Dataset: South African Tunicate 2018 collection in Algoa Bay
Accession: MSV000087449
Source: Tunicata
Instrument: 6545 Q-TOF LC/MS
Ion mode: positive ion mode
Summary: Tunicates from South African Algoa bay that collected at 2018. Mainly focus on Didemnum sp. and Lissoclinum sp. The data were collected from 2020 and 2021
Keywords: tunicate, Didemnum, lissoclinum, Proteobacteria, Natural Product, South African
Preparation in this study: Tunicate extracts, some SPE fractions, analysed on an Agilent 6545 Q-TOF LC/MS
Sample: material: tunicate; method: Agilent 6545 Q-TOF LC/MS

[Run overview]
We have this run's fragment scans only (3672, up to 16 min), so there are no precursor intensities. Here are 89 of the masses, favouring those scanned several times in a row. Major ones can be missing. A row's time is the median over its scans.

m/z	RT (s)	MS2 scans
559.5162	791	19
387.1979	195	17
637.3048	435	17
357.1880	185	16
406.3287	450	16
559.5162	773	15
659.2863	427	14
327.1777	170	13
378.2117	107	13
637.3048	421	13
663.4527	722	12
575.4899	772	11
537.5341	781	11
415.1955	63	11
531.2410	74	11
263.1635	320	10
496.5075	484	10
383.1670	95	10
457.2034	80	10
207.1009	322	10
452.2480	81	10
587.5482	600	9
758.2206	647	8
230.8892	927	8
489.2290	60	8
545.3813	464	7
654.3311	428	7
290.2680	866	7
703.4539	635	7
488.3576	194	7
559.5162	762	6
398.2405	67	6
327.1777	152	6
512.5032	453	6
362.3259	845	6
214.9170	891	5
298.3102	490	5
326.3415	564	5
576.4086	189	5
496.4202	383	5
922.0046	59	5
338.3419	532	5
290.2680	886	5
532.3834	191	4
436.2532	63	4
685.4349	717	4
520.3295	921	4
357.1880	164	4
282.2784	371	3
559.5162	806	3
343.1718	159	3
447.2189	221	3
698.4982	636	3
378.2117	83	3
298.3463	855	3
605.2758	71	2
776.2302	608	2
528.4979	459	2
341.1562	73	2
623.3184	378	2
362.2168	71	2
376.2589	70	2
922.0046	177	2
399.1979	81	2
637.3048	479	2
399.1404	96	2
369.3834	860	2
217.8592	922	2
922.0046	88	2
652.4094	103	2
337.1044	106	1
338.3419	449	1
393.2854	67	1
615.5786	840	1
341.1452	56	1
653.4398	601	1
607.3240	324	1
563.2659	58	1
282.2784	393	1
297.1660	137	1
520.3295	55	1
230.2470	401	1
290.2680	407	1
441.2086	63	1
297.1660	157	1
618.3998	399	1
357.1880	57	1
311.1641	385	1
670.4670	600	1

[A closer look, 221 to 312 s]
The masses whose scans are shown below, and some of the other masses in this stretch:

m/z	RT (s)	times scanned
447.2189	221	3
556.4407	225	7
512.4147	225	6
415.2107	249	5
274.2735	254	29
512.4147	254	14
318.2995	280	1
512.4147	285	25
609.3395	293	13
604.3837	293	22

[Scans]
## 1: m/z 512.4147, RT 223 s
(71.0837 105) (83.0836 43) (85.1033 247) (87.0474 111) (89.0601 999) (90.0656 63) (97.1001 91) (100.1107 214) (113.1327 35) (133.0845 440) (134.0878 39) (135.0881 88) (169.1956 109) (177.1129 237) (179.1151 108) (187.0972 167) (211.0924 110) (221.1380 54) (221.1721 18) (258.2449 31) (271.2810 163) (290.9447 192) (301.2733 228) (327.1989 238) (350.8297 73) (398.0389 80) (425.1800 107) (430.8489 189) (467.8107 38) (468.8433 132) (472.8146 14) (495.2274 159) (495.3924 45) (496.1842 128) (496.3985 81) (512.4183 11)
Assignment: Likely formula C26H54O8 ([M+NH4]+, ion C26H58NO8+).

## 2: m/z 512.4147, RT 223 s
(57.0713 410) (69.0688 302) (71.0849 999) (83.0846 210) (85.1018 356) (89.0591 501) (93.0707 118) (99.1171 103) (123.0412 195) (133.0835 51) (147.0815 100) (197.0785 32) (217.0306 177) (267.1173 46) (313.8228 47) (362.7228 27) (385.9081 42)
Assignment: Likely formula C26H54O8 ([M+NH4]+, ion C26H58NO8+). (p = 0.90).
Chance of each structure for C26H54O8 [M+NH4]+:
Dodecylheptaglycol, CCCCCCCCCCCCOCCOCCOCCOCCOCCOCCOCCO (53%)
none of these (47%)
Peak assignments:
m/z 99.1171 C7H15+
m/z 93.0707 C7H9+
m/z 89.0591 C4H9O2+
m/z 85.1018 C6H13+
m/z 83.0846 C6H11+
m/z 71.0849 C5H11+

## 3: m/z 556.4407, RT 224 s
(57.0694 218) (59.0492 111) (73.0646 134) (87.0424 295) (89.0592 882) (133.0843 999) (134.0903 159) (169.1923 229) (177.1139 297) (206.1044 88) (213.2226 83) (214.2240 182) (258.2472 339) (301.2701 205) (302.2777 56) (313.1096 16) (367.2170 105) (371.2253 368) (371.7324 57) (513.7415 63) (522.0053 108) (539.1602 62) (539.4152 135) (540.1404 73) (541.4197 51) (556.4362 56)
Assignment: The ion is C28H62NO9+. Much of the strong signal is not assigned to this ion.

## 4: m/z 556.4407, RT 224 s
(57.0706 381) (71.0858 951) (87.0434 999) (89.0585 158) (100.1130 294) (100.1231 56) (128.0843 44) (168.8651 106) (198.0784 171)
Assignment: Tentative composition C28H62NO9+. (p = 0.64).
Chance of each structure for C28H58O9 [M+NH4]+:
Octaethylene glycol monododecyl ether, CCCCCCCCCCCCOCCOCCOCCOCCOCCOCCOCCOCCO (31%)
none of these (69%)
Peak assignments:
m/z 87.0434 C4H7O2+
m/z 71.0858 C5H11+
m/z 57.0706 C4H9+

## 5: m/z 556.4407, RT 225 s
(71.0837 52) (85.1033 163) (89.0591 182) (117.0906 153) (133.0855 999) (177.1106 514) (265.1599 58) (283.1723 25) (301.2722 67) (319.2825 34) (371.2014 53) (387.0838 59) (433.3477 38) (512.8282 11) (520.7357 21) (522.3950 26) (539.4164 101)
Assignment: [M+NH4]+ of C28H58O9; a weak lead is Octaethylene glycol monododecyl ether, CCCCCCCCCCCCOCCOCCOCCOCCOCCOCCOCCOCCO or something close to it. (p = 0.65). Class: Organooxygen compounds.
Peak assignments:
m/z 539.4164 C28H59O9+
m/z 301.2722 C18H37O3+
m/z 133.0855 C6H13O3+
m/z 117.0906 C6H13O2+
m/z 89.0591 C4H9O2+

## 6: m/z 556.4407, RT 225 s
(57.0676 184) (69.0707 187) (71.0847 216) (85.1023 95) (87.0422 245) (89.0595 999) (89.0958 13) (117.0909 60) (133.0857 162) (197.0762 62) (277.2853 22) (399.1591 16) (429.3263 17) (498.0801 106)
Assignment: Likely Octaethylene glycol monododecyl ether, CCCCCCCCCCCCOCCOCCOCCOCCOCCOCCOCCOCCO or a close isomer (C28H58O9, [M+NH4]+). (p = 0.71). Class: Organooxygen compounds.
Peak assignments:
m/z 133.0857 C6H13O3+
m/z 117.0909 C6H13O2+
m/z 89.0595 C4H9O2+
m/z 71.0847 C5H11+
m/z 69.0707 C5H9+

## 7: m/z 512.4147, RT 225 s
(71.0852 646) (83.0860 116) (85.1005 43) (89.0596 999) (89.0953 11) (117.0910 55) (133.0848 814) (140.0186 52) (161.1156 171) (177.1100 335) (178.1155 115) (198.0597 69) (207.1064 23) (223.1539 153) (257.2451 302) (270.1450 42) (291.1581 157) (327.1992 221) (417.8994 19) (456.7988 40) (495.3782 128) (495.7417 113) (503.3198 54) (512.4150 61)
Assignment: Likely Dodecylheptaglycol, CCCCCCCCCCCCOCCOCCOCCOCCOCCOCCOCCO or a close isomer (C26H54O8, [M+NH4]+).

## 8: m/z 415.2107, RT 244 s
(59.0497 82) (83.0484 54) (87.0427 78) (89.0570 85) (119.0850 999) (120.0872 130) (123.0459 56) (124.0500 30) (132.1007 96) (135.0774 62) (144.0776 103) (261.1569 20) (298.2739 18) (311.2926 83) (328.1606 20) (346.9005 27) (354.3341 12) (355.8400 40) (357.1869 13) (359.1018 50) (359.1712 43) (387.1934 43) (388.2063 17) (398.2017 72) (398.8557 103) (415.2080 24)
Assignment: Likely formula C24H30O6 ([M+H]+, ion C24H31O6+). (p = 0.71).
Peak assignments:
m/z 415.2080 C24H31O6+ (precursor)
m/z 119.0850 C9H11+
m/z 83.0484 C5H7O+
m/z 59.0497 C3H7O+

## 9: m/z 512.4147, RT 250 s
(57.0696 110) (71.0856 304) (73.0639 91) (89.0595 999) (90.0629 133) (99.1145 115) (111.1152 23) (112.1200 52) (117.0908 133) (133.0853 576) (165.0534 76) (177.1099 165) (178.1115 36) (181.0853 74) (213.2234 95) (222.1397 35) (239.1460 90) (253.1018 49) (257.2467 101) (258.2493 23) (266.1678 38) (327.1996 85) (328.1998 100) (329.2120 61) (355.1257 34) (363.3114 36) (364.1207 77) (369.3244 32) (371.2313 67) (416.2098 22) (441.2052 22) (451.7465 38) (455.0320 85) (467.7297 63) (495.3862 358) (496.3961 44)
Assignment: [M+NH4]+ of C26H54O8; a weak lead is Dodecylheptaglycol, CCCCCCCCCCCCOCCOCCOCCOCCOCCOCCOCCO or something close to it. (p = 0.59).
Peak assignments:
m/z 495.3862 C26H55O8+
m/z 327.1996 C14H31O8+
m/z 257.2467 C16H33O2+
m/z 181.0853 C10H13O3+
m/z 133.0853 C6H13O3+
m/z 117.0908 C6H13O2+
m/z 89.0595 C4H9O2+
m/z 73.0639 C4H9O+
m/z 71.0856 C5H11+
m/z 57.0696 C4H9+

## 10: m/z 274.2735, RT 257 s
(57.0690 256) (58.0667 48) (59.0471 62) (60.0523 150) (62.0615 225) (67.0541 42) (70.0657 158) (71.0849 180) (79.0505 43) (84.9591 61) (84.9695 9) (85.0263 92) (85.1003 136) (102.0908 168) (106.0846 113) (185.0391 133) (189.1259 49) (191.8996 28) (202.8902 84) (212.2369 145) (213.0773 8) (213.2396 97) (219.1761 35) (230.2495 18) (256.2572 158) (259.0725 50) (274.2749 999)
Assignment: [M+H]+ of C16H35NO2; a weak lead is Lauryldiethanolamine, CCCCCCCCCCCCN(CCO)CCO or something close to it.

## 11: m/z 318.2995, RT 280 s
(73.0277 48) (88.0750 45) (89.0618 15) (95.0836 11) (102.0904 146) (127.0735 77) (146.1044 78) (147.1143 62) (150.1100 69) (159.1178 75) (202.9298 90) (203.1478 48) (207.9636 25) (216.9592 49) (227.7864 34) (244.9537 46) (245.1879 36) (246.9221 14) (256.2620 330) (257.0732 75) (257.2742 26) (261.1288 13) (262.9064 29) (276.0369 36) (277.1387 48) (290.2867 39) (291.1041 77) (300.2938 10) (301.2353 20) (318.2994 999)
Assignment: Tentative composition C18H40NO3+.

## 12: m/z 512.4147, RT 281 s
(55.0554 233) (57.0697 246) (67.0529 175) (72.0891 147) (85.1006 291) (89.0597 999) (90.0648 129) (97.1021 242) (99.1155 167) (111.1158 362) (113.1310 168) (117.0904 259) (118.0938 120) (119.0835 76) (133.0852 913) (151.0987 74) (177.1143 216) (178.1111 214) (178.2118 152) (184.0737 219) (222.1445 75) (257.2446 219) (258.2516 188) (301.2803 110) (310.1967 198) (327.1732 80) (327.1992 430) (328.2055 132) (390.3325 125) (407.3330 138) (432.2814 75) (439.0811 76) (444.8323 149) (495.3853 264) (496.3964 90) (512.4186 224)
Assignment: Tentative composition C26H58NO8+. (p = 0.81).
Peak assignments:
m/z 512.4186 C26H58NO8+ (precursor)
m/z 177.1143 C11H15NO+•
m/z 133.0852 C6H13O3+
m/z 117.0904 C6H13O2+
m/z 111.1158 C8H15+
m/z 97.1021 C7H13+
m/z 89.0597 C4H9O2+
m/z 85.1006 C6H13+
m/z 57.0697 C4H9+

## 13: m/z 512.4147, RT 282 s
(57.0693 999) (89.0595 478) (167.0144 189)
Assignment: Likely formula C26H54O8 ([M+NH4]+, ion C26H58NO8+). This scan alone may not settle the call. (p = 0.76).
Chance of each structure for C26H54O8 [M+NH4]+:
Dodecylheptaglycol, CCCCCCCCCCCCOCCOCCOCCOCCOCCOCCOCCO (39%)
CCCCCCCC(CCCC)OCCOCCOCCOCCOCCOCCOCCO (3%)
CCCCCCOCCOCCOCCOCCOCCOCCOCCOCCCCCC (3%)
none of these (55%)
Peak assignments:
m/z 89.0595 C4H9O2+
m/z 57.0693 C4H9+

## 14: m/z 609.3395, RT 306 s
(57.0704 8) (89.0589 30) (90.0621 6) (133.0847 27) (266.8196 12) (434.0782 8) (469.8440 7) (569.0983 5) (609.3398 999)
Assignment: Tentative composition C34H50NaO8+. This scan alone may not settle the call.

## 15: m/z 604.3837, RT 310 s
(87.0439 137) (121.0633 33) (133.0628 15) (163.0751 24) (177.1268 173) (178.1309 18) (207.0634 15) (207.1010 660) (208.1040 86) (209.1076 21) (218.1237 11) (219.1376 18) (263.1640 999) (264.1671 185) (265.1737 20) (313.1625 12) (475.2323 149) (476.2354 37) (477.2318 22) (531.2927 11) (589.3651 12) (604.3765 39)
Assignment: [M+NH4]+ of C34H50O8, probably Cc1cc(CCC(=O)OCCOCCOCCOC(=O)CCc2cc(C)c(O)c(C(C)(C)C)c2)cc(C(C)(C)C)c1O. (p = 0.74). Class: Benzene and substituted derivatives.
Chance of each structure for C34H50O8 [M+NH4]+:
Cc1cc(CCC(=O)OCCOCCOCCOC(=O)CCc2cc(C)c(O)c(C(C)(C)C)c2)cc(C(C)(C)C)c1O (74%)
Cc1cc(O)c(C(C)(C)C)cc1CCC(=O)OCCOCCOCCOC(=O)CCc1cc(C(C)(C)C)c(O)cc1C (5%)
none of these (21%)
Peak assignments:
m/z 475.2323 C26H35O8+
m/z 263.1640 C16H23O3+ (*CCOC(=O)CCc1cc(C)c(O)c(C(C)(C)C)c1)
m/z 207.1010 C12H15O3+
m/z 177.1268 C12H17O+ (*Cc1cc(C)c(O)c(C(C)(C)C)c1)
m/z 87.0439 C4H7O2+

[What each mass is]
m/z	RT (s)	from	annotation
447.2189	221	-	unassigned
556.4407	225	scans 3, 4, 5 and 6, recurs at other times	likely Octaethylene glycol monododecyl ether or an isomer, C28H58O9 [M+NH4]+, usually a lab contaminant (perhaps background, or a peak's tail)
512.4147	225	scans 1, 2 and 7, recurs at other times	likely Dodecylheptaglycol or an isomer, C26H54O8 [M+NH4]+, usually a lab contaminant (perhaps background, or a peak's tail)
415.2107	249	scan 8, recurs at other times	probably C24H30O6 [M+H]+ (perhaps background, or a peak's tail)
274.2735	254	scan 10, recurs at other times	tentatively Lauryldiethanolamine or an isomer, C16H35NO2 [M+H]+, usually a lab contaminant (perhaps background, or a peak's tail)
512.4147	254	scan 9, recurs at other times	tentatively Dodecylheptaglycol or an isomer, C26H54O8 [M+NH4]+, usually a lab contaminant (perhaps background, or a peak's tail)
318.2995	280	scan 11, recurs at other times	tentatively C18H40NO3+ (perhaps background, or a peak's tail)
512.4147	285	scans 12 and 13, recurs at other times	probably C26H54O8 [M+NH4]+ (perhaps background, or a peak's tail)
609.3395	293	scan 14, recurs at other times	tentatively C34H50NaO8+ (perhaps background, or a peak's tail)
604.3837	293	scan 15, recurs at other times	likely Cc1cc(CCC(=O)OCCOCCOCCOC(=O)CCc2cc(C)c(O)c(C(C)(C)C)c2)cc(C(C)(C)C)c1O, C34H50O8 [M+NH4]+, usually a lab contaminant (perhaps background, or a peak's tail)